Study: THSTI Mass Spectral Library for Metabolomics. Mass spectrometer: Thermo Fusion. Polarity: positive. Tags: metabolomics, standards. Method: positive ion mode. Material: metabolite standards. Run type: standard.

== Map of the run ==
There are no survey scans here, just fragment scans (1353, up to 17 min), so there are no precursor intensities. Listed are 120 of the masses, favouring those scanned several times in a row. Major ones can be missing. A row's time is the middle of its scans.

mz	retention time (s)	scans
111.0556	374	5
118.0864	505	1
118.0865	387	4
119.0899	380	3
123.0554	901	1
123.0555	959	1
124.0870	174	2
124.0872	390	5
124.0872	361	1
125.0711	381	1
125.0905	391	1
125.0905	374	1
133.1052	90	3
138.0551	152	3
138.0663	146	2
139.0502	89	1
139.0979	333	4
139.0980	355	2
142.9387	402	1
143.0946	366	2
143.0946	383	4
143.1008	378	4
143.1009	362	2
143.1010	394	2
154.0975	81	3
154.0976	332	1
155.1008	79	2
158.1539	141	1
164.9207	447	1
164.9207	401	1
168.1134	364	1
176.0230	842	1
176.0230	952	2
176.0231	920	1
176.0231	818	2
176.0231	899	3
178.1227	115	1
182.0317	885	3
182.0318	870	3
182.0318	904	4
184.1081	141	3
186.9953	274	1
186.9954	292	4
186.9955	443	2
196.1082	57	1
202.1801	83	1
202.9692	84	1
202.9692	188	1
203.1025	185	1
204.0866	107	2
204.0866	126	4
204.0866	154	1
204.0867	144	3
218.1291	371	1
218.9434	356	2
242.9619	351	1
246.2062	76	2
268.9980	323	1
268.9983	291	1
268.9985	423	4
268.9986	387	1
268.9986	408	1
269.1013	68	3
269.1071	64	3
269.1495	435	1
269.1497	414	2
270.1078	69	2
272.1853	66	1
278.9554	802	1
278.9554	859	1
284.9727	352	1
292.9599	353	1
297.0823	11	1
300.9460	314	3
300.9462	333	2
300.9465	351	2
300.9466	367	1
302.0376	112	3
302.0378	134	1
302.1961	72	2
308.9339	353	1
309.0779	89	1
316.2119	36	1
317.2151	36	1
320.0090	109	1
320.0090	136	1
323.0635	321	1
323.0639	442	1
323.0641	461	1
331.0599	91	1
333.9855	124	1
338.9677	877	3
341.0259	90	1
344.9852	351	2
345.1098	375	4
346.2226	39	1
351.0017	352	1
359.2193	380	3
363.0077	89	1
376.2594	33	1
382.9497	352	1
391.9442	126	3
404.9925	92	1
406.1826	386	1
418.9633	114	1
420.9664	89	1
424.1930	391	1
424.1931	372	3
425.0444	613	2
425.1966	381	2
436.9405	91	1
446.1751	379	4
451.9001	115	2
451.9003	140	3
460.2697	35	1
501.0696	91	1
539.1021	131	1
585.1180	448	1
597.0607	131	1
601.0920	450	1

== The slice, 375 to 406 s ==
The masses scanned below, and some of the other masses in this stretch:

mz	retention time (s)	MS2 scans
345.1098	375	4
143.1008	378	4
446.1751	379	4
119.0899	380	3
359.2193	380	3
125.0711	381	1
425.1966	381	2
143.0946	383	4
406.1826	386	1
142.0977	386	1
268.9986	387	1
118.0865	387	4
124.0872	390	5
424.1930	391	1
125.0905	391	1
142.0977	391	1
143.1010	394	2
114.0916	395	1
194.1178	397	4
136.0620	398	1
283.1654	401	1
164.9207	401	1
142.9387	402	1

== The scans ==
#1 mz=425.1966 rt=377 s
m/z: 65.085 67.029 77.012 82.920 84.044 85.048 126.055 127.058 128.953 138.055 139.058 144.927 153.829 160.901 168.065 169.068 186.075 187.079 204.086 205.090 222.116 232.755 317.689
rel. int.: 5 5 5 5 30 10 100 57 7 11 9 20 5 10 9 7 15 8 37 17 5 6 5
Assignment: C16H30N3O10+; most likely C16H29N3O10 as [M+H]+. No structure assigned. (p = 0.86) Class: Organooxygen compounds. What was isolated is the M+1 isotope of that ion.

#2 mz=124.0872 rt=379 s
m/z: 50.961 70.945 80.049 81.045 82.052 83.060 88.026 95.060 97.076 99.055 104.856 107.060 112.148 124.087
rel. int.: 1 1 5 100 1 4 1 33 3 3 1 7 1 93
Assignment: Fragment formulas: 95.060 C5H7N2+, 81.045 C4H5N2+. Ion formula C6H10N3+; adduct and structure open. (p = 1.00)

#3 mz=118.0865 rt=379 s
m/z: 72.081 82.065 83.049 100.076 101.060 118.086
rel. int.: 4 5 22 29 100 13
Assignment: Fragments: 101.060 C5H9O2+, 100.076 C5H10NO+, 83.049 C5H7O+, 82.065 C5H8N+. Ion formula C5H12NO2+; adduct and structure open. (p = 1.00)

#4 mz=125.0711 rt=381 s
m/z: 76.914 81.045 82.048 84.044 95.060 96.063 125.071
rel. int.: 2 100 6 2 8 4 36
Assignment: Peaks explained: 95.060 C5H7N2+, 81.045 C4H5N2+. C6H9N2O+; most likely C6H8N2O as [M+H]+. No structure assigned. (p = 0.78)

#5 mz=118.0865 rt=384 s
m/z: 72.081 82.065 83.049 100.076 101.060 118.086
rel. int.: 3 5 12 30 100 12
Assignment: Fragments: 101.060 C5H9O2+, 100.076 C5H10NO+, 83.049 C5H7O+, 82.065 C5H8N+. Ion formula C5H12NO2+; adduct and structure open. (p = 1.00)

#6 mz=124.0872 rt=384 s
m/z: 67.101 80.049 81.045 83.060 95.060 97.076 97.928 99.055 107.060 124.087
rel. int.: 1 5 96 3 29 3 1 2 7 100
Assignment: Fragment formulas: 107.060 C6H7N2+, 95.060 C5H7N2+, 81.045 C4H5N2+, 80.049 C5H6N+. Ion formula C6H10N3+; adduct and structure open. (p = 1.00)

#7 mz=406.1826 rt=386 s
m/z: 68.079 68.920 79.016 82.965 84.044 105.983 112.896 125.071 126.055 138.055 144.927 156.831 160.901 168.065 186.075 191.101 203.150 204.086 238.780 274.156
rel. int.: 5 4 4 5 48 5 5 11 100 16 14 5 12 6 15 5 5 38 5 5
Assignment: Fragments: 204.086 C8H14NO5+, 138.055 C7H8NO2+, 126.055 C6H8NO2+, 84.044 C4H6NO+. C16H28N3O9+; most likely C16H27N3O9 as [M+H]+. No structure assigned. (p = 0.85) Class: Organooxygen compounds.

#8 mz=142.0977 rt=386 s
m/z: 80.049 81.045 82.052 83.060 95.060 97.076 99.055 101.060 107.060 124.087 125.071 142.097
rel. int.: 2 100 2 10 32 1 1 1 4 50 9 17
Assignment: The precursor loses H2O (water) to 124.087. Putatively Histidinol (C6H11N3O, [M+H]+): C(c1cnc[nH]1)C(N)CO. Class: Organic nitrogen compounds > Organonitrogen compounds.

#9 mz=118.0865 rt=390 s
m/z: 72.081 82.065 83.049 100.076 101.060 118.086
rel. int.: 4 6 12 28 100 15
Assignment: Ion formula C5H12NO2+; adduct and structure open. (p = 1.00)

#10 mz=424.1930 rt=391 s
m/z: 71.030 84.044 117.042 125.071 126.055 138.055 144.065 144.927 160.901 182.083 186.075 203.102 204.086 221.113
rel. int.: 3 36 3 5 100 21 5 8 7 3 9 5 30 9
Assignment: Assigned product ions: 204.086 C8H14NO5+, 126.055 C6H8NO2+, 84.044 C4H6NO+. C16H30N3O10+; most likely C16H29N3O10 as [M+H]+. No structure assigned. (p = 0.97) Class: Organooxygen compounds.

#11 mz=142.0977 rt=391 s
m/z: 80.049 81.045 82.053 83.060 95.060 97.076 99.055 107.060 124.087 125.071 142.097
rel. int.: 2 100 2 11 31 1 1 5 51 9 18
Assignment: The precursor loses H3N (ammonia) to 125.071, H2O (water) to 124.087. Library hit: Histidinol; C6H11N3O; [M+H]+; NC(CO)Cc1cnc[nH]1. Compound class: Organic nitrogen compounds > Organonitrogen compounds.

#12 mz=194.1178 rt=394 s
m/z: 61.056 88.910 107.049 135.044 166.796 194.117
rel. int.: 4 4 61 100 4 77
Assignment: Ion formula C11H16NO2+; adduct and structure open. (p = 0.99)

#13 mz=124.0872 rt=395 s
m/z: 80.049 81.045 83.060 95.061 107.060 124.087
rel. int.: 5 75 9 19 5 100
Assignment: Fragment formulas: 95.061 C5H7N2+, 81.045 C4H5N2+. Ion formula C6H10N3+; adduct and structure open. (p = 1.00)

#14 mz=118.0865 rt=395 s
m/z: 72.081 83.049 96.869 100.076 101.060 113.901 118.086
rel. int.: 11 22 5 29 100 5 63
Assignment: Assigned product ions: 101.060 C5H9O2+, 100.076 C5H10NO+. Ion formula C5H12NO2+; adduct and structure open. (p = 1.00)

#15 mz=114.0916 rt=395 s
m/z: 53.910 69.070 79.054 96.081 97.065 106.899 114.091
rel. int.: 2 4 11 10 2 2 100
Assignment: Assigned ions: 97.065 C6H9O+, 96.081 C6H10N+, 79.054 C6H7+, 69.070 C5H9+. Ion formula C6H12NO+; adduct and structure open. (p = 1.00)

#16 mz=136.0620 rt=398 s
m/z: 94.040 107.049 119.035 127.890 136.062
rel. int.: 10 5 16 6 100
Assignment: Assigned product ions: 119.035 C5H3N4+, 94.040 C4H4N3+. Ion formula C5H6N5+; adduct and structure open. (p = 1.00)

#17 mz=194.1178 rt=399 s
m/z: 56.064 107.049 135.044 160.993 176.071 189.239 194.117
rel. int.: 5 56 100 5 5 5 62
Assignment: Assigned product ions: 135.044 C8H7O2+, 107.049 C7H7O+. Ion formula C11H16NO2+; adduct and structure open. (p = 0.99)

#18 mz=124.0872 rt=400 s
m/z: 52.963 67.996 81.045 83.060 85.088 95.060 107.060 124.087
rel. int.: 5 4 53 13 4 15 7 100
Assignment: Assigned product ions: 95.060 C5H7N2+, 81.045 C4H5N2+. Ion formula C6H10N3+; adduct and structure open. (p = 1.00)

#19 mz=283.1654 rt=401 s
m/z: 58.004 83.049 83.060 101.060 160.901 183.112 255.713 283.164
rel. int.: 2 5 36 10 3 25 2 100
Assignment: Assigned ions: 183.112 C9H15N2O2+, 83.060 C4H7N2+. Best ion formula, uncertain: C14H23N2O4+. (p = 0.62).
Structure candidates for C14H23N2O4 [M]+, most likely first:
Cc1n(CCCCC(=O)O)cc[n+]1CCCCC(=O)O (in silico) 0.16
not listed 0.84

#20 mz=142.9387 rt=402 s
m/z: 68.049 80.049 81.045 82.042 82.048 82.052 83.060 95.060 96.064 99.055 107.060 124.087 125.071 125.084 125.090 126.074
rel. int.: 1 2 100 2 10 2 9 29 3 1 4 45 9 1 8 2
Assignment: Unassigned.

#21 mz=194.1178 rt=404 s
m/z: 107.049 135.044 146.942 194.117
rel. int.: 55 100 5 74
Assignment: Fragments: 135.044 C8H7O2+, 107.049 C7H7O+. Ion formula C11H16NO2+; adduct and structure open. (p = 0.99)

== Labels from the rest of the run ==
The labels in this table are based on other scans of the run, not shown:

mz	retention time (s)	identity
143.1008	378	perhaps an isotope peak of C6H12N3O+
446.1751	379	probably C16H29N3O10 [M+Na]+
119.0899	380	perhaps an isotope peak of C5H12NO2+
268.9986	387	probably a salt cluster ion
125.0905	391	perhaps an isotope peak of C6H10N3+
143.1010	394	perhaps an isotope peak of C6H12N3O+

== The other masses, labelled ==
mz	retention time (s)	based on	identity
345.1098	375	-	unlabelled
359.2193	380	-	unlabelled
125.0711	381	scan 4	probably C6H8N2O [M+H]+
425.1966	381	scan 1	perhaps an isotope peak of C16H30N3O10+
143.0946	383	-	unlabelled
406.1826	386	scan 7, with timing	probably [M+H-H2O]+ of the molecule that gives 424.1930 (C16H29N3O10)
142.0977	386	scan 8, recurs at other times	putatively Histidinol, C6H11N3O [M+H]+ (perhaps background, or a peak's tail)
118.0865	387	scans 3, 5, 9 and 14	C5H12NO2+
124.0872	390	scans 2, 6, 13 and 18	C6H10N3+
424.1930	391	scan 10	probably C16H29N3O10 [M+H]+
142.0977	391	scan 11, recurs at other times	putatively Histidinol, C6H11N3O [M+H]+ (perhaps background, or a peak's tail)
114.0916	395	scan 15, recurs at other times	C6H12NO+ (perhaps background, or a peak's tail)
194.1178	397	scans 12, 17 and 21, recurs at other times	C11H16NO2+ (perhaps background, or a peak's tail)
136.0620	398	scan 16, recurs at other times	C5H6N5+ (perhaps background, or a peak's tail)
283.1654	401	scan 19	tentatively C14H23N2O4+
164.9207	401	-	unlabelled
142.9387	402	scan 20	unlabelled

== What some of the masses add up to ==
- At 391 s, 2 masses probably come from one molecule, C16H29N3O10: 424.1930 [M+H]+ and 406.1826 [M+H-H2O]+.